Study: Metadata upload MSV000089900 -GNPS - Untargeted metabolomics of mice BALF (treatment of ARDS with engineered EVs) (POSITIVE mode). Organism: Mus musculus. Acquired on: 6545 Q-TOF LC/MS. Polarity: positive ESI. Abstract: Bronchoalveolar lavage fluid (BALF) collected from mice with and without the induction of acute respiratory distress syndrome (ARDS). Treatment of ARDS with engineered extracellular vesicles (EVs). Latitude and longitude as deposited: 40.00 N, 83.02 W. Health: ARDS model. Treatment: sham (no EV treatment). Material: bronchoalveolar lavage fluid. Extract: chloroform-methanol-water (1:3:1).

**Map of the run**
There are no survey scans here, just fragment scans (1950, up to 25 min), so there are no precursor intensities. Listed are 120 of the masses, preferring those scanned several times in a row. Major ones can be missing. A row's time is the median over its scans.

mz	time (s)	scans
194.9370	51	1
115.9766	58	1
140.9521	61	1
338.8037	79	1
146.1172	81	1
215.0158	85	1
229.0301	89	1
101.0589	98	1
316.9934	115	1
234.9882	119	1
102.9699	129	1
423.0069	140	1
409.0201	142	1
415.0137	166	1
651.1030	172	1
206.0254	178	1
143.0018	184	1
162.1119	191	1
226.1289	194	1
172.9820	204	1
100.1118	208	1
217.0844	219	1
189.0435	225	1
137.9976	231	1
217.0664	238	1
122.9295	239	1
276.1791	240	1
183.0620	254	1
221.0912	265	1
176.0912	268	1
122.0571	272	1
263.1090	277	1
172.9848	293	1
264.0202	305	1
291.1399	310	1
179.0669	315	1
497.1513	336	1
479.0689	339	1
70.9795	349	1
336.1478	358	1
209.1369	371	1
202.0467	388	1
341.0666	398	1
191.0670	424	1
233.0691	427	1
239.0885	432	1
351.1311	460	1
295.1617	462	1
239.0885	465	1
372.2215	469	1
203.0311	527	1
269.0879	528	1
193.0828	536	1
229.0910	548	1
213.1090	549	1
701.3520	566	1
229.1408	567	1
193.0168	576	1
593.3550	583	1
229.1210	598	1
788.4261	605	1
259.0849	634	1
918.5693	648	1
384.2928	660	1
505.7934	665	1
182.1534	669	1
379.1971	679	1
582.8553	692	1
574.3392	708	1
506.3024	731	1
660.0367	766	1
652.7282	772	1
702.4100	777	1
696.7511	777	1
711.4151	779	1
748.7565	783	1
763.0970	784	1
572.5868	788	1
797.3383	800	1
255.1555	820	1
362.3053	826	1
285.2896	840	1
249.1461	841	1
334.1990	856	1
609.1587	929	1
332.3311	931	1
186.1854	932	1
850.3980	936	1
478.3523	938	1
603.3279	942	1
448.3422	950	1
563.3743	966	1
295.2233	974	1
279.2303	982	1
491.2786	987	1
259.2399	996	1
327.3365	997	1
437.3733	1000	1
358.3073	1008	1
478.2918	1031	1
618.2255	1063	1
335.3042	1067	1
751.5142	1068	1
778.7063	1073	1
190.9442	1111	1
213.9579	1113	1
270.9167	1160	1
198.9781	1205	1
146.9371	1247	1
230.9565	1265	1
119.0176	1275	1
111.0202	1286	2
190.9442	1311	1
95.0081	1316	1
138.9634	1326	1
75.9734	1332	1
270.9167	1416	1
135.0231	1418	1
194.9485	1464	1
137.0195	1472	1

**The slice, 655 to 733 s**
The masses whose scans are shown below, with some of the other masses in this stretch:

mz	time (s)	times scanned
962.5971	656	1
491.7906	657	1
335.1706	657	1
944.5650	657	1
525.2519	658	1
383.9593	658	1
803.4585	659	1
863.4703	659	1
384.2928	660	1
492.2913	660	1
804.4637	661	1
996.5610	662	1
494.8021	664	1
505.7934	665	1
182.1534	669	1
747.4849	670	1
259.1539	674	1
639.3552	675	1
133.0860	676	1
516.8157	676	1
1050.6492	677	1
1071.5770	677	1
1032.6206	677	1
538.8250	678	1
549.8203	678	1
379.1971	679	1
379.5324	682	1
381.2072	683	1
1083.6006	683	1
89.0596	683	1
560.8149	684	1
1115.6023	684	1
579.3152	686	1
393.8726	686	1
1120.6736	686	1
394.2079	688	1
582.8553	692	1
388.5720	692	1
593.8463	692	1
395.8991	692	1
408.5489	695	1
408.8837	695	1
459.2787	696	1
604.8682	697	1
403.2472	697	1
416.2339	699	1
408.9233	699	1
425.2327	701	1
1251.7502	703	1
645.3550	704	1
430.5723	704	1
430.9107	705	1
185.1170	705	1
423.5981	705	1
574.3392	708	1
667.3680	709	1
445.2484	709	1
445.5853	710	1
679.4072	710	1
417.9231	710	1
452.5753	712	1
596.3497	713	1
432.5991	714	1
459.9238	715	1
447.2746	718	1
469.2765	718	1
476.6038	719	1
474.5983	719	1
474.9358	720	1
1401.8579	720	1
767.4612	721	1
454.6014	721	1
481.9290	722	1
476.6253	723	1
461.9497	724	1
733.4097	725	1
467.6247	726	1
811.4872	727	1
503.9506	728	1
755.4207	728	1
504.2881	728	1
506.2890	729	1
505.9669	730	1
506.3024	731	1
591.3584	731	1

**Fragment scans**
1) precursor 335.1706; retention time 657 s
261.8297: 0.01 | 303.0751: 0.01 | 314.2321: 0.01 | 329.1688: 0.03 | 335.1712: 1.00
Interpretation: Tentative composition C16H23N4O4+.

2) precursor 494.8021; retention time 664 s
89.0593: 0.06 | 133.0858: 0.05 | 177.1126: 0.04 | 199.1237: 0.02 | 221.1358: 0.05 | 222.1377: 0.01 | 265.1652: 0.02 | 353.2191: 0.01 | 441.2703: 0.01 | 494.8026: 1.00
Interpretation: No formula scored well. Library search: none.

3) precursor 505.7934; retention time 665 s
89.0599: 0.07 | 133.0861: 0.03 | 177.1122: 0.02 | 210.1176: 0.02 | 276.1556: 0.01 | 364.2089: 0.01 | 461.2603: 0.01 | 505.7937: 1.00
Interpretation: No formula scored well. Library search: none.

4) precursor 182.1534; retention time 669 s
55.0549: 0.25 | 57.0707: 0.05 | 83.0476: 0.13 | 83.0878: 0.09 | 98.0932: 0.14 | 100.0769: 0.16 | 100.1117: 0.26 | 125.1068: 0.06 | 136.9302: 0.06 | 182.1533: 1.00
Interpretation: Assigned ions: 100.1117 C6H14N+, 55.0549 C4H7+. Likely formula C11H19NO ([M+H]+, ion C11H20NO+).

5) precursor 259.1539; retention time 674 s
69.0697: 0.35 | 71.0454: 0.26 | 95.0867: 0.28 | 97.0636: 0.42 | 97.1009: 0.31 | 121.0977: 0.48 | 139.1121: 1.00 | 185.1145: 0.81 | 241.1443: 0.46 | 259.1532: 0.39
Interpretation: Losses from the precursor: C6H10O5 to 97.1009. Tentative composition C13H23O5+. The call may need more than this one scan.

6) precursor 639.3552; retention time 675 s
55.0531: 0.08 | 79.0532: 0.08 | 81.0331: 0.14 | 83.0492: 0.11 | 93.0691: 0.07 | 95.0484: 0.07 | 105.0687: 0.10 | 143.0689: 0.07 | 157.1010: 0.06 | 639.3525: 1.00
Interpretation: No formula scored well. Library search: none.

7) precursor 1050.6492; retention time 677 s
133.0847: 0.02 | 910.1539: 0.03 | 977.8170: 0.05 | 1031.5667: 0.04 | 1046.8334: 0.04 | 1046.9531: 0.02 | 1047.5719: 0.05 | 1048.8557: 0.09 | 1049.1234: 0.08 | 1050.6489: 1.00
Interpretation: Tentative composition C46H98NO24+. What was isolated is the M+2 isotope of that ion.

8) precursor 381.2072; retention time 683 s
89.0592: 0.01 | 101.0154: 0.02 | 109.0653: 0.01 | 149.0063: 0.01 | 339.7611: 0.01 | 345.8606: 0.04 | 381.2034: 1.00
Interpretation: No formula scored well. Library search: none.

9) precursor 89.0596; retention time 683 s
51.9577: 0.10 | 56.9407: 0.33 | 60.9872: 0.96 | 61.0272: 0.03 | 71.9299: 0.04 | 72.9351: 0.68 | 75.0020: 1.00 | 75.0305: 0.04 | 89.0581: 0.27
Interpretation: Tentative composition C4H9O2+. Some main peaks are unassigned, so the spectrum may be mixed.

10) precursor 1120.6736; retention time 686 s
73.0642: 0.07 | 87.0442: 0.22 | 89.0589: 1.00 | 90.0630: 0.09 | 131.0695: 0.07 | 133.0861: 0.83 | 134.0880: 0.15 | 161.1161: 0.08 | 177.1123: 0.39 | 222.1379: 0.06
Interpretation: No formula scored well. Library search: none.

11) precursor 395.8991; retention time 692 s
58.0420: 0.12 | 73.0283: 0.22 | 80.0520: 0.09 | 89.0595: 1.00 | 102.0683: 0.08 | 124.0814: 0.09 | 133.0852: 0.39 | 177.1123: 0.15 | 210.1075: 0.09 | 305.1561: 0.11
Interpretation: No formula scored well. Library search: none.

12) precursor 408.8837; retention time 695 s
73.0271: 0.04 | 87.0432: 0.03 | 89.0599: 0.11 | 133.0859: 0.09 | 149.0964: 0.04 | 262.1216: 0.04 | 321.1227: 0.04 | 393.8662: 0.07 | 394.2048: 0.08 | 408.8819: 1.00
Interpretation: No formula scored well. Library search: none.

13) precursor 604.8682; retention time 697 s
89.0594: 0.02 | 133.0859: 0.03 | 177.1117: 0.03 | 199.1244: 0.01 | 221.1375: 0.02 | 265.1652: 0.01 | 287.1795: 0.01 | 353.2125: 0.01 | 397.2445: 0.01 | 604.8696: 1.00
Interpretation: No formula scored well. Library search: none.

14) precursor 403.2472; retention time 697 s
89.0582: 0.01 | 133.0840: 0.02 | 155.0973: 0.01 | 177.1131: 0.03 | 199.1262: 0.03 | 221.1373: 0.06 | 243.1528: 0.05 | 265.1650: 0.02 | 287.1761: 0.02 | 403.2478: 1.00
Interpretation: Tentative composition C24H35O5+. The call may need more than this one scan.

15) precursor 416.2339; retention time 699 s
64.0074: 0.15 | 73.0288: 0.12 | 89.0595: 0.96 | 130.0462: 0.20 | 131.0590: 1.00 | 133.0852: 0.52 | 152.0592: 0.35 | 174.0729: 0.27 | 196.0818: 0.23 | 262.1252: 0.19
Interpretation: No formula scored well. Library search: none.

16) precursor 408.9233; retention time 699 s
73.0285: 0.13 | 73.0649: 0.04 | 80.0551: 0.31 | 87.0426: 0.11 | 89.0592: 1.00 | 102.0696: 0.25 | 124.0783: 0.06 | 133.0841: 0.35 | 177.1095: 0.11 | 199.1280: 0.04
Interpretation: No formula scored well. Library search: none.

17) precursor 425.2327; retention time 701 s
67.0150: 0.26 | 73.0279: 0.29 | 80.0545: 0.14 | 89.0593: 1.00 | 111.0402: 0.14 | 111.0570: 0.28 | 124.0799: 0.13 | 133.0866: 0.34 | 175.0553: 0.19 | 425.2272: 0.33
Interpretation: No formula scored well. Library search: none.

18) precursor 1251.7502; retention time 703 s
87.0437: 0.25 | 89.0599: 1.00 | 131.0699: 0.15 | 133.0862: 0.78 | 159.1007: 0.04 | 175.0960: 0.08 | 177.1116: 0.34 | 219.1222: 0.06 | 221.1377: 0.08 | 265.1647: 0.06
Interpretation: Tentative composition C56H115O29+.

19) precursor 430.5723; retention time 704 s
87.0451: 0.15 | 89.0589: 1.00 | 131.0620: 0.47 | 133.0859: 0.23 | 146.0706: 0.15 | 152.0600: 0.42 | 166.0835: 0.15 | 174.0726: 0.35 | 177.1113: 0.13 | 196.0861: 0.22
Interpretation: No formula scored well. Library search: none.

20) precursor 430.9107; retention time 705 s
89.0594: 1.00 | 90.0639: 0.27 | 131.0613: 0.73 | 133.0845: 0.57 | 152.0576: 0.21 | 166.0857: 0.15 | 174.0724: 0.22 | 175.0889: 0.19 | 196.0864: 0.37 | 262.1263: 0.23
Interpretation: No formula scored well. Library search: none.

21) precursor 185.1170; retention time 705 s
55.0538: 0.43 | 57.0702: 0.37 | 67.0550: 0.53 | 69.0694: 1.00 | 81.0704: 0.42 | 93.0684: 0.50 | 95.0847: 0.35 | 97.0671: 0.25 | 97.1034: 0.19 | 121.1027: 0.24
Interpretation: Likely formula C10H16O3 ([M+H]+, ion C10H17O3+). A better scan would help confirm this.
Chance of each structure:
- Sebacic acid, O=C(O)CCCCCCCCC(=O)O as [M+H-H2O]+ (0.16)
- oxacycloundecane-2,11-dione, O=C1CCCCCCCCC(=O)O1 as [M+H]+ (0.03)
- none of these (0.81)

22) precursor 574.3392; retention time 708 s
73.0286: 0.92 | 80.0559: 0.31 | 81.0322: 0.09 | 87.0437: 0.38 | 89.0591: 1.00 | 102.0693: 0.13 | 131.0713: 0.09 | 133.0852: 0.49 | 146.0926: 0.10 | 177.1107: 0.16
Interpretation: No formula scored well. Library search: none.

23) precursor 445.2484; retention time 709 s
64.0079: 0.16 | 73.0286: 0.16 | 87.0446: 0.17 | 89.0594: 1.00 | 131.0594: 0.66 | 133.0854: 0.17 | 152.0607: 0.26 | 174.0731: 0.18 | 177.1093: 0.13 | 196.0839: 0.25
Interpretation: No formula scored well. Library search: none.

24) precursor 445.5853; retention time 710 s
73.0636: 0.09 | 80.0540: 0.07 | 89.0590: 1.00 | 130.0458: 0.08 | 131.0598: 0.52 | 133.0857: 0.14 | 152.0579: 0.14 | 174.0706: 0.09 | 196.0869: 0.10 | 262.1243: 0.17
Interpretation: No formula scored well. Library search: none.

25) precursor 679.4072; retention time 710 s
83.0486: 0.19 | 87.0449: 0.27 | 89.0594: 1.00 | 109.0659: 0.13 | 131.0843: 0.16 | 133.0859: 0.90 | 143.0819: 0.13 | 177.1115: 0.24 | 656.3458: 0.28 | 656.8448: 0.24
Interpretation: Likely HO-PEG15-OH, OCCOCCOCCOCCOCCOCCOCCOCCOCCOCCOCCOCCOCCOCCOCCO (C30H62O16, [M+H]+).
Chance of each structure for C30H62O16 [M+H]+:
- HO-PEG15-OH, OCCOCCOCCOCCOCCOCCOCCOCCOCCOCCOCCOCCOCCOCCOCCO (0.85)
- none of these (0.15)

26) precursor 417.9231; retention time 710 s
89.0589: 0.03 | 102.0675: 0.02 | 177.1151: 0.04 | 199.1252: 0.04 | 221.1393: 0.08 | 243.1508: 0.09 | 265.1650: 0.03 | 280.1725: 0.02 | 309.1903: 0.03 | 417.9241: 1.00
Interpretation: No formula scored well. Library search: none.

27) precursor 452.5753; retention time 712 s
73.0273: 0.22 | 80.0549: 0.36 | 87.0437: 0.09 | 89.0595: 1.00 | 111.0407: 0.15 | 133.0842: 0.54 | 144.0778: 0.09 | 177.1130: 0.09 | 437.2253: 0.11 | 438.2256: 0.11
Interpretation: No formula scored well. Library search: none.

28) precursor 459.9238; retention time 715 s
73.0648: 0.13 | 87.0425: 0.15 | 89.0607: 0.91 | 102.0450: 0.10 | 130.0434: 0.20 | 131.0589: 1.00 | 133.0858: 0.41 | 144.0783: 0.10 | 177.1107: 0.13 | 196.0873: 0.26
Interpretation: No formula scored well. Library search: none.

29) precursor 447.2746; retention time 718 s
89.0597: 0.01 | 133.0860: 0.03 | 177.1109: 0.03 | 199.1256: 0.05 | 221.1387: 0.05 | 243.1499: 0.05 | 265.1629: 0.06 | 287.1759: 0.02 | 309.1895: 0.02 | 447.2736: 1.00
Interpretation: No formula scored well. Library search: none.

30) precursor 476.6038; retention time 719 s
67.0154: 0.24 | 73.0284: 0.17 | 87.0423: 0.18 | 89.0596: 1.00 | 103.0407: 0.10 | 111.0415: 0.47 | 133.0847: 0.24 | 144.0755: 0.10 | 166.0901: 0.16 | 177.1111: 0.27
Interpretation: No formula scored well. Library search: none.

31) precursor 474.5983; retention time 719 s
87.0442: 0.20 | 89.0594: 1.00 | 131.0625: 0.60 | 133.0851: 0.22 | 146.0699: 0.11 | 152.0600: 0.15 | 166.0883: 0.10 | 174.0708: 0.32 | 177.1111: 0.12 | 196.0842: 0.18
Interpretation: No formula scored well. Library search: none.

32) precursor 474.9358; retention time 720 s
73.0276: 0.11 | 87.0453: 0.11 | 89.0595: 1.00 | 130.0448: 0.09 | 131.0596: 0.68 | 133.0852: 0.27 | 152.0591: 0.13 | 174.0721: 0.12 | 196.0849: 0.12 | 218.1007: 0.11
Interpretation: No formula scored well. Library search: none.

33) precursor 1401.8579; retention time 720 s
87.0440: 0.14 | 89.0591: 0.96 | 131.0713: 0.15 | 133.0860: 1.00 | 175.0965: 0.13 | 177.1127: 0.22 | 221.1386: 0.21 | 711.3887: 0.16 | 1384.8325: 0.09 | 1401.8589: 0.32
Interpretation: No formula scored well. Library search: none.

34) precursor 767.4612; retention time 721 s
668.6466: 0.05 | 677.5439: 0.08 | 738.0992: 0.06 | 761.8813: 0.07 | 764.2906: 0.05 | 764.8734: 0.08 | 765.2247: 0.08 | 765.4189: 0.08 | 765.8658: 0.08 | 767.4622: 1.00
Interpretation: Tentative composition C34H71O18+. A better scan would help confirm this.

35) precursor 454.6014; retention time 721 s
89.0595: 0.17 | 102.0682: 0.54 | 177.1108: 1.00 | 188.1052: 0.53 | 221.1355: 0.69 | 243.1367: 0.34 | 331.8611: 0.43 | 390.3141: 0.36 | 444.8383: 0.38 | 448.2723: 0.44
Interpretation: No formula scored well. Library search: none.

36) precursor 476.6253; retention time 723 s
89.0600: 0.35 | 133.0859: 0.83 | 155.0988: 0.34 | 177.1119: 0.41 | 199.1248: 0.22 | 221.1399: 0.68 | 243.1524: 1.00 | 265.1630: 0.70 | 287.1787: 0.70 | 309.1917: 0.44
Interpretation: No formula scored well. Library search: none.

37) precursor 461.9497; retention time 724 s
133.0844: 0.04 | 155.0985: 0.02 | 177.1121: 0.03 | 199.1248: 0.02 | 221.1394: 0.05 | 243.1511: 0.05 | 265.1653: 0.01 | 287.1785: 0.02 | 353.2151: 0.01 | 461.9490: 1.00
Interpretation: No formula scored well. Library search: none.

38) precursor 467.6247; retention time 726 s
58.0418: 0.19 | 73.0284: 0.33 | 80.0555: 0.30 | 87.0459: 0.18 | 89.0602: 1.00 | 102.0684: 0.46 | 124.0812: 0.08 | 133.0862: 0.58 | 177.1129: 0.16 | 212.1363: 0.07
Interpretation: No formula scored well. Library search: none.

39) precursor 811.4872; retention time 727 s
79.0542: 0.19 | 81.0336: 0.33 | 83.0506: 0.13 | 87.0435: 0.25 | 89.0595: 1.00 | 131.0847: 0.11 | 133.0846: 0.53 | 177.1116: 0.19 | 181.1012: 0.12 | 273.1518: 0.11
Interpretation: Peaks explained: 133.0846 C6H13O3+, 89.0595 C4H9O2+, 87.0435 C4H7O2+, 81.0336 C5H5O+. [M+H]+ of C36H74O19; best candidate, uncertain: OCCOCCOCCOCCOCCOCCOCCOCCOCCOCCOCCOCCOCCOCCOCCOCCOCCOCCO.
Chance of each structure for C36H74O19 [M+H]+:
- OCCOCCOCCOCCOCCOCCOCCOCCOCCOCCOCCOCCOCCOCCOCCOCCOCCOCCO (0.53)
- none of these (0.47)

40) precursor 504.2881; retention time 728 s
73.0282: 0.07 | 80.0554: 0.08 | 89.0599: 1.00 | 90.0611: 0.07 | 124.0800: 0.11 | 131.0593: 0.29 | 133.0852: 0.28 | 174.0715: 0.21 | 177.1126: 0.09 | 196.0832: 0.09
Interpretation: No formula scored well. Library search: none.

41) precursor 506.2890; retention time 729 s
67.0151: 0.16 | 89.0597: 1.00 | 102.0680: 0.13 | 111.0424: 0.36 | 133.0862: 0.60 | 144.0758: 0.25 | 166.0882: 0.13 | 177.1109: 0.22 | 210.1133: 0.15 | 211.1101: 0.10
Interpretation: No formula scored well. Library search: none.

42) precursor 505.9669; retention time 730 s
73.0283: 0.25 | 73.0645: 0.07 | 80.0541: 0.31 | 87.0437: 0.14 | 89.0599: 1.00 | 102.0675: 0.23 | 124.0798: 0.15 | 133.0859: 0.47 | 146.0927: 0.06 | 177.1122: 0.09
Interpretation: No formula scored well. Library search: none.

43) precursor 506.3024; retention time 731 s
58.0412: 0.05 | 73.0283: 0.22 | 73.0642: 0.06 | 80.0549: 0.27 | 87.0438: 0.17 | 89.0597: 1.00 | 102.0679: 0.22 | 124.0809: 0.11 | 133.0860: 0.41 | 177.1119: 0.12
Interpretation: No formula scored well. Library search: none.

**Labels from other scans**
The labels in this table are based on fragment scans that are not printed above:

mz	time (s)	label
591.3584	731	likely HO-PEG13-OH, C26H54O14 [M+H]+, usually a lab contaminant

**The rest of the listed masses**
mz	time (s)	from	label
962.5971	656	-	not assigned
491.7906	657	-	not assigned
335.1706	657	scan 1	tentatively C16H23N4O4+
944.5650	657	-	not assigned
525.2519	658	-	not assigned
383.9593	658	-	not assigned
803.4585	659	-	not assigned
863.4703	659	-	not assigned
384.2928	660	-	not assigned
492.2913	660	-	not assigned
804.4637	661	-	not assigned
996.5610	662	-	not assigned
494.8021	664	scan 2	not assigned
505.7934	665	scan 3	not assigned
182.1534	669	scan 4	probably C11H19NO [M+H]+
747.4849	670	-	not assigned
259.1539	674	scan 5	tentatively C13H23O5+
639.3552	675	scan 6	not assigned
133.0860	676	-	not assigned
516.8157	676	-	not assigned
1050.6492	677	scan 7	perhaps an isotope peak of C46H98NO24+
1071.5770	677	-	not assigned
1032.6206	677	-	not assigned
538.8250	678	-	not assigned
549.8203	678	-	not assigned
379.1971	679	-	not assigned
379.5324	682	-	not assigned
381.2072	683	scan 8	not assigned
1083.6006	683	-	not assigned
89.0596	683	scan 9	tentatively C4H9O2+ (the spectrum may be mixed)
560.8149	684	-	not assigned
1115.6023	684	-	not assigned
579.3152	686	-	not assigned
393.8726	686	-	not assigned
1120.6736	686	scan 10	not assigned
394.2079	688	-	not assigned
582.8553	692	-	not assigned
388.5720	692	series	likely an ethoxylated polymer, one of a series with steps of C2H4O
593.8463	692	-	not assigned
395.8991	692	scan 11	not assigned
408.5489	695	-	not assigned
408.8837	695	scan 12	not assigned
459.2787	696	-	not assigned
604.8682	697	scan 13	not assigned
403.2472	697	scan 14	tentatively C24H35O5+, in a PEG-type series, so probably a contaminant
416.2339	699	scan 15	not assigned
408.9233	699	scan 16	not assigned
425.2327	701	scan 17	not assigned
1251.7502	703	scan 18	tentatively C56H115O29+
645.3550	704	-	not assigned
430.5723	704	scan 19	not assigned
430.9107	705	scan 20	not assigned
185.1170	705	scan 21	probably C10H16O3 [M+H]+
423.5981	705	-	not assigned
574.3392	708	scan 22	not assigned
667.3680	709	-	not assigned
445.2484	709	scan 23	not assigned
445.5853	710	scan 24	not assigned
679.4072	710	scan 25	likely HO-PEG15-OH, C30H62O16 [M+H]+, usually a lab contaminant
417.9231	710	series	likely an ethoxylated polymer, one of a series with steps of C2H4O
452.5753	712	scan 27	not assigned
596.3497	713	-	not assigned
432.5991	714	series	likely an ethoxylated polymer, one of a series with steps of C2H4O
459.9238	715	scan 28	not assigned
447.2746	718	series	likely an ethoxylated polymer, one of a series with steps of C2H4O
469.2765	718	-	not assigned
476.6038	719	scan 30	not assigned
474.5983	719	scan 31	not assigned
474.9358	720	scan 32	not assigned
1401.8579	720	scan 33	not assigned
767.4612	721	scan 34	tentatively C34H71O18+
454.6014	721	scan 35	not assigned
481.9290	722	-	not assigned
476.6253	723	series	likely an ethoxylated polymer, one of a series with steps of C2H4O
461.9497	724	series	likely an ethoxylated polymer, one of a series with steps of C2H4O
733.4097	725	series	likely an ethoxylated polymer, one of a series with steps of C2H4O
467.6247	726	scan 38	not assigned
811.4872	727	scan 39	tentatively OCCOCCOCCOCCOCCOCCOCCOCCOCCOCCOCCOCCOCCOCCOCCOCCOCCOCCO, C36H74O19 [M+H]+, usually a lab contaminant
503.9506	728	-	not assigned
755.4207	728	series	likely an ethoxylated polymer, one of a series with steps of C2H4O
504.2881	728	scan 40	not assigned
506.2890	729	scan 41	not assigned
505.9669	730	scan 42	not assigned
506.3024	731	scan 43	not assigned